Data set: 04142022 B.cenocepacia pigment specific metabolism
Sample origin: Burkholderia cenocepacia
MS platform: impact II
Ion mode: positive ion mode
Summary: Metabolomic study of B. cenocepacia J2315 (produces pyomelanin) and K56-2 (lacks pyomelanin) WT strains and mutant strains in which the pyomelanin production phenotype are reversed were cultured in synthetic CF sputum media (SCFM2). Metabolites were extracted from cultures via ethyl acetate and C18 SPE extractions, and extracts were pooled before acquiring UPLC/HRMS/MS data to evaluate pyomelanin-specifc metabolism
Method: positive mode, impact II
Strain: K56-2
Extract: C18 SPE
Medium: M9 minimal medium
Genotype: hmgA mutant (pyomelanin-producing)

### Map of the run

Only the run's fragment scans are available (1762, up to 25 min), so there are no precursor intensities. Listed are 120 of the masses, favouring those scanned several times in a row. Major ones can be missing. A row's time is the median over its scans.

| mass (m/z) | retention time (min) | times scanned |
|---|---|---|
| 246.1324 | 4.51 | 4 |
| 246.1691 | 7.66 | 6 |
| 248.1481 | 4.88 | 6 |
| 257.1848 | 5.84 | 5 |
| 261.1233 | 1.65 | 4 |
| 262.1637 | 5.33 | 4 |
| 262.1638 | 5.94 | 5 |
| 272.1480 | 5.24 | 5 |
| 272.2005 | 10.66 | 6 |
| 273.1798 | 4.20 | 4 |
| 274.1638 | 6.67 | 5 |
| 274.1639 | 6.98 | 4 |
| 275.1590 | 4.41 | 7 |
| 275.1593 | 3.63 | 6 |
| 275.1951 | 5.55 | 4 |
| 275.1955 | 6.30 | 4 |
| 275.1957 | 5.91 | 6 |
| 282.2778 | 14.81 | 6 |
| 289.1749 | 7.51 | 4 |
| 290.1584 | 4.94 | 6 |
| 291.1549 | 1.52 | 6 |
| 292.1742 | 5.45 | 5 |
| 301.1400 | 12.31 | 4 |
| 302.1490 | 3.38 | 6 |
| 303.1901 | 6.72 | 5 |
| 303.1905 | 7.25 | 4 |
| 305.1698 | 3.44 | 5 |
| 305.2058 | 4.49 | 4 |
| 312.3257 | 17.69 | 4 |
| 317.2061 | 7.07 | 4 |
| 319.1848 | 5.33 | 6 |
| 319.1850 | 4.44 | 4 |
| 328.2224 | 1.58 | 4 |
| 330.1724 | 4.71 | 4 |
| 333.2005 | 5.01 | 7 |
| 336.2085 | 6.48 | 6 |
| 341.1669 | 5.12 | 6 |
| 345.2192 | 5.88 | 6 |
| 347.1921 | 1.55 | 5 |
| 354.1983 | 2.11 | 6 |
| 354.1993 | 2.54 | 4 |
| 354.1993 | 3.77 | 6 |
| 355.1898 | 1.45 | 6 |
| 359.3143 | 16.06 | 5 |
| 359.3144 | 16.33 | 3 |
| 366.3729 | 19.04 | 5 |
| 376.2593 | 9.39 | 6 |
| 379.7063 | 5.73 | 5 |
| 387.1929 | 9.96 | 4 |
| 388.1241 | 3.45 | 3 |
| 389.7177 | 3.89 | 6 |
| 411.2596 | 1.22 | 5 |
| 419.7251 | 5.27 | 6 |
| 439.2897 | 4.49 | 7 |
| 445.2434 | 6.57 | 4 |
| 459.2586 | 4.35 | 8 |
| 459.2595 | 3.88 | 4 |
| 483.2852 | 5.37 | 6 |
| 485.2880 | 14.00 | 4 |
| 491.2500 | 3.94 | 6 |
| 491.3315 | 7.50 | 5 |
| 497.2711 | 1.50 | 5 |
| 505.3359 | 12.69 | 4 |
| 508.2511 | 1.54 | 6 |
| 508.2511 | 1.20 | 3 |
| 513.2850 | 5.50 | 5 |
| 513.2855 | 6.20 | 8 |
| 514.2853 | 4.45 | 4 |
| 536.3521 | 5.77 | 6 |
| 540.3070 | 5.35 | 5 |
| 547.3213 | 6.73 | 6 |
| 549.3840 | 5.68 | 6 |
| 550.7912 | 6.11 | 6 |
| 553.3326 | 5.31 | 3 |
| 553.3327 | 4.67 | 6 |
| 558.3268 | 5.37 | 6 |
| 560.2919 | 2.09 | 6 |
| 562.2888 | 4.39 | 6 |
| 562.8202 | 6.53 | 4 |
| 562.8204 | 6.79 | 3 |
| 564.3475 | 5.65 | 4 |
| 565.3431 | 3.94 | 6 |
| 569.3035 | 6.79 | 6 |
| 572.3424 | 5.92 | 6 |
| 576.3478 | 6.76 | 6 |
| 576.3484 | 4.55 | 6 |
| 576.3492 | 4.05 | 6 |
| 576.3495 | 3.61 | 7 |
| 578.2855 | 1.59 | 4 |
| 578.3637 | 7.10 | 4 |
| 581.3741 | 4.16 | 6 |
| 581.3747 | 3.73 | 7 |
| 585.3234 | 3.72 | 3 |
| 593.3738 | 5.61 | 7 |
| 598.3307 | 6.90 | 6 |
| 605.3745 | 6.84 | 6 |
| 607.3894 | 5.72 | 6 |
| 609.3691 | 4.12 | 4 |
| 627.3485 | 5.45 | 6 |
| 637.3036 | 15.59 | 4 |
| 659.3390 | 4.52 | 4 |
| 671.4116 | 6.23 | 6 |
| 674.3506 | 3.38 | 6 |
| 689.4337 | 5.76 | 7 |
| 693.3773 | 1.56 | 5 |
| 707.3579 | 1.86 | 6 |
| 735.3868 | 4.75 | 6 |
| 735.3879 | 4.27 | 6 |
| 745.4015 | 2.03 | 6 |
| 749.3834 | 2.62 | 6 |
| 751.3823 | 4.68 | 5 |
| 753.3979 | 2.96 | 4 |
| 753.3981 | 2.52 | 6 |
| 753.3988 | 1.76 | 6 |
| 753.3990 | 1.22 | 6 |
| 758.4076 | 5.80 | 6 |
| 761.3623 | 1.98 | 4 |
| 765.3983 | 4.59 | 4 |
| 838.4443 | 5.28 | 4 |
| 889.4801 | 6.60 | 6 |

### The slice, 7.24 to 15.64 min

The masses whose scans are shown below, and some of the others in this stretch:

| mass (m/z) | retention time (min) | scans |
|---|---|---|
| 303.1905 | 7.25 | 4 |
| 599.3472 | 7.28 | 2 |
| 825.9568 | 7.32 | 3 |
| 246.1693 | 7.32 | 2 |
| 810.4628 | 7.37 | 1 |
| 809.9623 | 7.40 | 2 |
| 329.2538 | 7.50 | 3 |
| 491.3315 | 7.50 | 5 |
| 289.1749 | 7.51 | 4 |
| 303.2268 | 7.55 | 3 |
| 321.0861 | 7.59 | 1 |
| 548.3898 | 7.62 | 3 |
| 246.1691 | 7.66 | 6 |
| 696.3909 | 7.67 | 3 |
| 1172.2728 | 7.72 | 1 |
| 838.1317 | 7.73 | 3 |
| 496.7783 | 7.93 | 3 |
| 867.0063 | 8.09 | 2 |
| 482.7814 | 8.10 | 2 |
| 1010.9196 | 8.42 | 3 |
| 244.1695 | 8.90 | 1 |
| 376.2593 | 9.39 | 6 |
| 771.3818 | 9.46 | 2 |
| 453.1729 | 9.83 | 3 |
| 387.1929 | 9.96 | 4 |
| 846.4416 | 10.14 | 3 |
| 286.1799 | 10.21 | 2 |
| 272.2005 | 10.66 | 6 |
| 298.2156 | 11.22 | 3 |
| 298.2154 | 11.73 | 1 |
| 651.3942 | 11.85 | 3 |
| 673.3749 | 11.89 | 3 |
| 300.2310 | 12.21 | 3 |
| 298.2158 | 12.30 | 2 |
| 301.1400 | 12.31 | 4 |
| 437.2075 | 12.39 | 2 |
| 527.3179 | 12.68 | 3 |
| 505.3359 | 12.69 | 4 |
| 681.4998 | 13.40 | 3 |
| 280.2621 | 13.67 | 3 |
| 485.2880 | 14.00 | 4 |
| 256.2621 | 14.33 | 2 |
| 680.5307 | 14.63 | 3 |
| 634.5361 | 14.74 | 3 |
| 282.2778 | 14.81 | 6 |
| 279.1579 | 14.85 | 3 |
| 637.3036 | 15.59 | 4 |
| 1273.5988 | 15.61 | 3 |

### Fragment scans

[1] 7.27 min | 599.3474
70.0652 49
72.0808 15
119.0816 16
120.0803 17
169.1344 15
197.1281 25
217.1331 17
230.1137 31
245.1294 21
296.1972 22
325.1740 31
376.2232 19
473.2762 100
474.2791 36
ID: Fragments with one fitting formula: 169.1344 C9H17N2O+, 120.0803 C8H10N+, 72.0808 C4H10N+, 70.0652 C4H8N+. Possible markers: 120.0803 (phenylalanine immonium), 70.0652 (proline immonium).

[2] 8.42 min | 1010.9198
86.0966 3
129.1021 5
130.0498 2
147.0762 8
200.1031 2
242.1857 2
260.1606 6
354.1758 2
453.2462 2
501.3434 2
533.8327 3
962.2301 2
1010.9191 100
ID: Fragments with one fitting formula: 130.0498 C5H8NO3+, 86.0966 C5H12N+. Possible markers: 86.0966 (leucine or isoleucine immonium).

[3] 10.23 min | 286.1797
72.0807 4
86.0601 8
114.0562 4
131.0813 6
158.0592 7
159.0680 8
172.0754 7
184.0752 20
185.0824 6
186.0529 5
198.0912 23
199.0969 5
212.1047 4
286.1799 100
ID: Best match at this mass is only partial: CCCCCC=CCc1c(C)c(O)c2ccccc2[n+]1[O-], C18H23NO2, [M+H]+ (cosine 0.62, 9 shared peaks). Tentative formulas, best first: C18H24NO2+, score 0.85. If right, neutral C18H23NO2, [M+H]+. Assuming C18H24NO2+: peaks explained: 198.0912 C13H12NO+, 184.0752 C12H10NO+, 172.0754 C11H10NO+, 158.0592 C10H8NO+, 86.0601 C4H8NO+, 72.0807 C4H10N+.

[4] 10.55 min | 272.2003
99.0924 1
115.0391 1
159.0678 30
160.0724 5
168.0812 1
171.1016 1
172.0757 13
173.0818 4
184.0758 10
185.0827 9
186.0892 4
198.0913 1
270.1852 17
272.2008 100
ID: Tentative formulas, best first: C18H26NO+, score 0.84. If right, neutral C18H25NO, [M+H]+.

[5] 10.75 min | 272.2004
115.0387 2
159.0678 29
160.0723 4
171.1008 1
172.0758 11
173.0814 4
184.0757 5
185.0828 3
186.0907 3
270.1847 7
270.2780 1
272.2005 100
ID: Tentatively 2-Nonylquinolin-4(1h)-One, CCCCCCCCCc1cc(=O)c2ccccc2[nH]1 (C18H25NO, [M+H]+). Estimated probability 0.65. Class: Quinolines and derivatives.
Ranked candidates for C18H25NO [M+H]+: 2-Nonylquinolin-4(1h)-One, CCCCCCCCCc1cc(=O)c2ccccc2[nH]1, p=0.65; 3-methyl-2-octyl-1H-quinolin-4-one, CCCCCCCCc1[nH]c2ccccc2c(=O)c1C, p=0.04; something else, p=0.31
Annotated peaks: 159.0678 C10H9NO+•; 172.0758 C11H10NO+; 186.0907 C12H12NO+ (C6H14 lost); 272.2005 C18H26NO+ (precursor)

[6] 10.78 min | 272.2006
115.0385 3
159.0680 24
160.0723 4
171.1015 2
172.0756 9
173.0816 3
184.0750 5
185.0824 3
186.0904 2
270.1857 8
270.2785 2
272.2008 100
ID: Tentatively 2-Nonylquinolin-4(1h)-One, CCCCCCCCCc1cc(=O)c2ccccc2[nH]1 (C18H25NO, [M+H]+). Estimated probability 0.65. Class: Quinolines and derivatives.
Ranked candidates for C18H25NO [M+H]+: 2-Nonylquinolin-4(1h)-One, CCCCCCCCCc1cc(=O)c2ccccc2[nH]1, p=0.65; 3-methyl-2-octyl-1H-quinolin-4-one, CCCCCCCCc1[nH]c2ccccc2c(=O)c1C, p=0.04; something else, p=0.31
Annotated peaks: 159.0680 C10H9NO+•; 172.0756 C11H10NO+; 186.0904 C12H12NO+ (C6H14 lost); 272.2008 C18H26NO+ (precursor)

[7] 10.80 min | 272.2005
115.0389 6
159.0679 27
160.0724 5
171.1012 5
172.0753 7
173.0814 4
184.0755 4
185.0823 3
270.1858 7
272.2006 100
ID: Tentatively 2-Nonylquinolin-4(1h)-One, CCCCCCCCCc1cc(=O)c2ccccc2[nH]1 (C18H25NO, [M+H]+). Estimated probability 0.64.
Ranked candidates for C18H25NO [M+H]+: 2-Nonylquinolin-4(1h)-One, CCCCCCCCCc1cc(=O)c2ccccc2[nH]1, p=0.64; 3-methyl-2-octyl-1H-quinolin-4-one, CCCCCCCCc1[nH]c2ccccc2c(=O)c1C, p=0.04; something else, p=0.32
Annotated peaks: 159.0679 C10H9NO+•; 172.0753 C11H10NO+; 272.2006 C18H26NO+ (precursor)

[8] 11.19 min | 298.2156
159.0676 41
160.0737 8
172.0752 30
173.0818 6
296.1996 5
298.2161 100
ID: [M+H]+ of C20H27NO; a weak lead is CCCCCCCCC=CCc1cc(=O)c2ccccc2[nH]1 or something close to it. Estimated probability 0.52.
Annotated peaks: 159.0676 C10H9NO+•; 172.0752 C11H10NO+; 298.2161 C20H28NO+ (precursor)

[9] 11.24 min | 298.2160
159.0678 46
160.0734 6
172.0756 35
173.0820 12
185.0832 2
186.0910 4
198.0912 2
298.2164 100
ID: [M+H]+ of C20H27NO; a weak lead is CCCCCCCCC=CCc1cc(=O)c2ccccc2[nH]1 or something close to it. Estimated probability 0.53. Class: Quinolines and derivatives.
Annotated peaks: 159.0678 C10H9NO+•; 172.0756 C11H10NO+; 186.0910 C12H12NO+; 298.2164 C20H28NO+ (precursor)

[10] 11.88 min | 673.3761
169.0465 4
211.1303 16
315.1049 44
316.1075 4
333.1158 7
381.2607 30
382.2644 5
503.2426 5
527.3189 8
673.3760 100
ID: [M+Na]+ of C32H58O13; a weak lead is Rha-Rha-C10-C10, CCCCCCCC(CC(=O)O)OC(=O)CC(CCCCCCC)OC1OC(C)C(O)C(O)C1OC1OC(C)C(O)C(O)C1O or something close to it. Estimated probability 0.66. Class: Fatty Acyls.
Annotated peaks: 169.0465 C6H10NaO4+; 211.1303 C10H20NaO3+; 503.2426 C22H40NaO11+; 527.3189 C26H48NaO9+; 673.3760 C32H58NaO13+ (precursor)

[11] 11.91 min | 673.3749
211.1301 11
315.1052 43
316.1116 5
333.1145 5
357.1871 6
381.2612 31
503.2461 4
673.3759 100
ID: [M+Na]+ of C32H58O13; a weak lead is Rha-Rha-C10-C10, CCCCCCCC(CC(=O)O)OC(=O)CC(CCCCCCC)OC1OC(C)C(O)C(O)C1OC1OC(C)C(O)C(O)C1O or something close to it. Estimated probability 0.64. Class: Fatty Acyls.
Annotated peaks: 211.1301 C10H20NaO3+; 333.1145 C12H22NaO9+; 673.3759 C32H58NaO13+ (precursor)

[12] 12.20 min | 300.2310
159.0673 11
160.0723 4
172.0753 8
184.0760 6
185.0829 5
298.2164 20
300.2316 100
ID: Tentative formulas, best first: C20H30NO+, score 0.76. If right, neutral C20H29NO, [M+H]+.

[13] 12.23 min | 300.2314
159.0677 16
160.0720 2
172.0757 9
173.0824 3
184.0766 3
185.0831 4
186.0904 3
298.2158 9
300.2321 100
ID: [M+H]+ of C20H29NO; a weak lead is 2-Undecyl-4(1H)-quinolinone, CCCCCCCCCCCc1cc(=O)c2ccccc2[nH]1 or something close to it. Estimated probability 0.68. Class: Quinolines and derivatives.
Annotated peaks: 159.0677 C10H9NO+•; 172.0757 C11H10NO+; 173.0824 C11H11NO+•; 186.0904 C12H12NO+; 300.2321 C20H30NO+ (precursor)

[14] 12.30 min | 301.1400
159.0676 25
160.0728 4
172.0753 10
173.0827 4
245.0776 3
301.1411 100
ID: Tentative composition C16H22NaO4+. This ion alone may not settle the call.

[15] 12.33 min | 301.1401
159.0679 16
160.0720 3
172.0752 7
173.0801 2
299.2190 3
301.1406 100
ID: Tentative composition C16H22NaO4+. This ion alone may not settle the call.

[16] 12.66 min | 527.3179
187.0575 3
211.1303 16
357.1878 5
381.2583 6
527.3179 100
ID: Likely Rha-C10-C10, CCCCCCCC(CC(=O)O)OC(=O)CC(CCCCCCC)OC1OC(C)C(O)C(O)C1O or a close isomer (C26H48O9, [M+Na]+). Estimated probability 0.79. Class: Fatty Acyls.
Annotated peaks: 187.0575 C6H12NaO5+; 211.1303 C10H20NaO3+; 381.2583 C20H38NaO5+; 527.3179 C26H48NaO9+ (precursor)

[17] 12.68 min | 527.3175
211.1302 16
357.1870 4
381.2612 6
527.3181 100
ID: Likely Rha-C10-C10, CCCCCCCC(CC(=O)O)OC(=O)CC(CCCCCCC)OC1OC(C)C(O)C(O)C1O or a close isomer (C26H48O9, [M+Na]+). Estimated probability 0.78. Class: Fatty Acyls.
Annotated peaks: 211.1302 C10H20NaO3+; 357.1870 C16H30NaO7+; 381.2612 C20H38NaO5+; 527.3181 C26H48NaO9+ (precursor)

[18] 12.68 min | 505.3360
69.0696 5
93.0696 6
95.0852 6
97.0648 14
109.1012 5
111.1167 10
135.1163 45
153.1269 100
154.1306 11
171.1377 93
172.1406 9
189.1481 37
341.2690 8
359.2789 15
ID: Elutes with scan 16, and the two masses fit one molecule, C26H48O9, as [M+Na]+ there and [M+H]+ here. Rha-C10-C10, C26H48O9, [M+H]+, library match (level 2). SMILES CCCCCCCC(CC(=O)O)OC(=O)CC(CCCCCCC)OC1OC(C)C(O)C(O)C1O Stereochemistry is not determined.
Annotated peaks: 93.0696 C7H9+; 95.0852 C7H11+; 97.0648 C6H9O+; 109.1012 C8H13+; 111.1167 C8H15+; 135.1163 C10H15+; 153.1269 C10H17O+; 171.1377 C10H19O2+; 189.1481 C10H21O3+; 341.2690 C20H37O4+; 359.2789 C20H39O5+

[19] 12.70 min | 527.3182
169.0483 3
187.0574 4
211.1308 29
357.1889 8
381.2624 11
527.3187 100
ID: Likely Rha-C10-C10, CCCCCCCC(CC(=O)O)OC(=O)CC(CCCCCCC)OC1OC(C)C(O)C(O)C1O or a close isomer (C26H48O9, [M+Na]+). Estimated probability 0.80. Class: Fatty Acyls.
Annotated peaks: 169.0483 C8H9O4+; 187.0574 C6H12NaO5+; 211.1308 C10H20NaO3+; 527.3187 C26H48NaO9+ (precursor)

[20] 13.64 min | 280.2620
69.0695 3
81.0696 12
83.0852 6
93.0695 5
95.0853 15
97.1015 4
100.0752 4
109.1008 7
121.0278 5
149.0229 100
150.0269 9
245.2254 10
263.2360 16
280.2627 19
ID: The ion is C18H34NO+. Some main peaks are unassigned, so the spectrum may be mixed.

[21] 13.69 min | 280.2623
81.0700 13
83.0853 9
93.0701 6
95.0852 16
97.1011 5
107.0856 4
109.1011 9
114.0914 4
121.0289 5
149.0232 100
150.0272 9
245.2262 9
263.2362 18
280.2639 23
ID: Tentative composition C18H34NO+. Some main peaks are unassigned, so the spectrum may be mixed.

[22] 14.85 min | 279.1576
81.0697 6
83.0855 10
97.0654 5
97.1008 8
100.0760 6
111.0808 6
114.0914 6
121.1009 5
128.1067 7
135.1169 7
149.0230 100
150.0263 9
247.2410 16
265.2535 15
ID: [M+H]+ of C16H22O4; a weak lead is Dibutyl phthalate, CCCCOC(=O)c1ccccc1C(=O)OCCCC or something close to it. Estimated probability 0.60.
Ranked candidates for C16H22O4 [M+H]+: Dibutyl phthalate, CCCCOC(=O)c1ccccc1C(=O)OCCCC, p=0.17; Octyl hydrogen phthalate, CCCCCCCCOC(=O)c1ccccc1C(=O)O, p=0.03; Diisobutyl phthalate, CC(C)COC(=O)c1ccccc1C(=O)OCC(C)C, p=0.03; something else, p=0.77
Annotated peaks: 81.0697 C6H9+; 83.0855 C6H11+; 97.0654 C6H9O+; 97.1008 C7H13+; 111.0808 C7H11O+; 121.1009 C9H13+; 135.1169 C10H15+; 149.0230 C8H5O3+

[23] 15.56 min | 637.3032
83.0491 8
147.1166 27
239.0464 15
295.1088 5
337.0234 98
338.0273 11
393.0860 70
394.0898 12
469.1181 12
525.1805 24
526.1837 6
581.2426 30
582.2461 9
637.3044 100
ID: Tentative composition C33H51O8P2+. Estimated probability 0.58.
Ranked candidates for C33H50O8P2 [M+H]+: CC(C)(C)c1ccc(OP2(=O)OCC3(CO2)COP(=O)(Oc2ccc(C(C)(C)C)cc2C(C)(C)C)OC3)c(C(C)(C)C)c1, p=0.47; something else, p=0.53
Annotated peaks: 83.0491 C5H7O+; 147.1166 C11H15+; 239.0464 C11H12O4P+; 295.1088 C15H20O4P+; 393.0860 C15H23O8P2+; 469.1181 C21H27O8P2+; 525.1805 C25H35O8P2+; 581.2426 C29H43O8P2+ (C4H8 lost); 637.3044 C33H51O8P2+ (precursor)

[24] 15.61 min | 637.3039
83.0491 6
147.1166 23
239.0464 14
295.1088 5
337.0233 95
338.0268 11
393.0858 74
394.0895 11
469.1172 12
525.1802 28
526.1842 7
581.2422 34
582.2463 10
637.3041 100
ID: Tentative composition C33H51O8P2+. Estimated probability 0.58.
Annotated peaks: 83.0491 C5H7O+; 147.1166 C11H15+; 239.0464 C11H12O4P+; 393.0858 C15H23O8P2+; 469.1172 C21H27O8P2+; 525.1802 C25H35O8P2+; 581.2422 C29H43O8P2+ (C4H8 lost); 637.3041 C33H51O8P2+ (precursor)

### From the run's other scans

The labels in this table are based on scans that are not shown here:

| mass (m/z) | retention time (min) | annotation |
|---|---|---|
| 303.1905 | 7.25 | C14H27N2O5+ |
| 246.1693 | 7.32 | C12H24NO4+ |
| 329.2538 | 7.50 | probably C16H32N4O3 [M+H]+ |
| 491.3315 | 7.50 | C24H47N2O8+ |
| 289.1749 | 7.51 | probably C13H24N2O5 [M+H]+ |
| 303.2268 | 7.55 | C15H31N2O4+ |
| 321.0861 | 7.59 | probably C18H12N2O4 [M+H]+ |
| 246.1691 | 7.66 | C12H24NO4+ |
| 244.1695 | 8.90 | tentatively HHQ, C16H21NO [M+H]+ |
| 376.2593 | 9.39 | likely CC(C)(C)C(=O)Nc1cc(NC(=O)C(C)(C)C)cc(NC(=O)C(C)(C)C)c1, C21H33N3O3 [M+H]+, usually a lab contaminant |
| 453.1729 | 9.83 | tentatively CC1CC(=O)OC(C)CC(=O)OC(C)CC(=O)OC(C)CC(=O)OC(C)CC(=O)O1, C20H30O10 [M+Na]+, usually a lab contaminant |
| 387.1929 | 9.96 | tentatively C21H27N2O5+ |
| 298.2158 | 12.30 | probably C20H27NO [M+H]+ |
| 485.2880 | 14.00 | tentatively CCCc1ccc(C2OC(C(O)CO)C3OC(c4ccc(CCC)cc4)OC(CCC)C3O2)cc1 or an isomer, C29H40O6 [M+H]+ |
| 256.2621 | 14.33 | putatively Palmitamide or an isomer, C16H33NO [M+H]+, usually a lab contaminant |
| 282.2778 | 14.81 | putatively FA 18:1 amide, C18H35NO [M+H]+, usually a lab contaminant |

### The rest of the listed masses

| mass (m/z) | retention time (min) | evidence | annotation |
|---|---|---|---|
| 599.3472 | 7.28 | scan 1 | not assigned |
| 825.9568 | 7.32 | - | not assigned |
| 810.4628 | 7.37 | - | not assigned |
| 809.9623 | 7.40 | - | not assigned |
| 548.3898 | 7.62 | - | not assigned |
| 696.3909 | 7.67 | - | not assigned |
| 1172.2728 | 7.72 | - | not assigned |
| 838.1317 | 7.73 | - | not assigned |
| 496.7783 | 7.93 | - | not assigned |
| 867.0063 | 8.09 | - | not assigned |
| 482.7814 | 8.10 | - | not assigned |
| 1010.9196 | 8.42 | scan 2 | not assigned |
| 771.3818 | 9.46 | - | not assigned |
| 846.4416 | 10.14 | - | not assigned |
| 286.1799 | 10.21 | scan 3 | not assigned |
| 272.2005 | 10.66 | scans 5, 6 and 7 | tentatively 2-Nonylquinolin-4(1h)-One, C18H25NO [M+H]+ |
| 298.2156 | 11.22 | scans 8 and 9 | tentatively CCCCCCCCC=CCc1cc(=O)c2ccccc2[nH]1 or an isomer, C20H27NO [M+H]+ |
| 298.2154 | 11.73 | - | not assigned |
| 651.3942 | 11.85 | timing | probably [M+H]+ of the molecule that gives 673.3749 (tentatively Rha-Rha-C10-C10 or an isomer) |
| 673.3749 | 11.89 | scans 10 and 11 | tentatively Rha-Rha-C10-C10 or an isomer, C32H58O13 [M+Na]+ |
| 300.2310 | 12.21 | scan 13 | tentatively 2-Undecyl-4(1H)-quinolinone or an isomer, C20H29NO [M+H]+ |
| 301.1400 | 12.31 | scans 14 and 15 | tentatively C16H22NaO4+ |
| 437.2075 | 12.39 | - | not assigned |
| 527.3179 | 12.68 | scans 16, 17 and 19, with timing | probably [M+Na]+ of the molecule that gives 505.3359 (putatively Rha-C10-C10 or an isomer) |
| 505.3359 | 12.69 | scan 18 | putatively Rha-C10-C10 or an isomer, C26H48O9 [M+H]+ |
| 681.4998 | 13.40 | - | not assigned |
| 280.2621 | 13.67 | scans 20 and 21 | probably C18H34NO+ (the spectrum may be mixed) |
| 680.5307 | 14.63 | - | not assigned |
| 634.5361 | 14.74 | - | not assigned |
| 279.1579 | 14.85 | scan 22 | tentatively Dibutyl phthalate or an isomer, C16H22O4 [M+H]+, usually a lab contaminant |
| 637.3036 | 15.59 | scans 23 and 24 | tentatively C33H51O8P2+ |
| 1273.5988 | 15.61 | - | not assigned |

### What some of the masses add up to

- At 11.89 min, 2 masses probably come from one molecule, tentatively Rha-Rha-C10-C10 or an isomer (C32H58O13): 673.3749 [M+Na]+ and 651.3942 [M+H]+.
- At 12.69 min, 2 masses probably come from one molecule, putatively Rha-C10-C10 or an isomer (C26H48O9): 505.3359 [M+H]+ and 527.3179 [M+Na]+.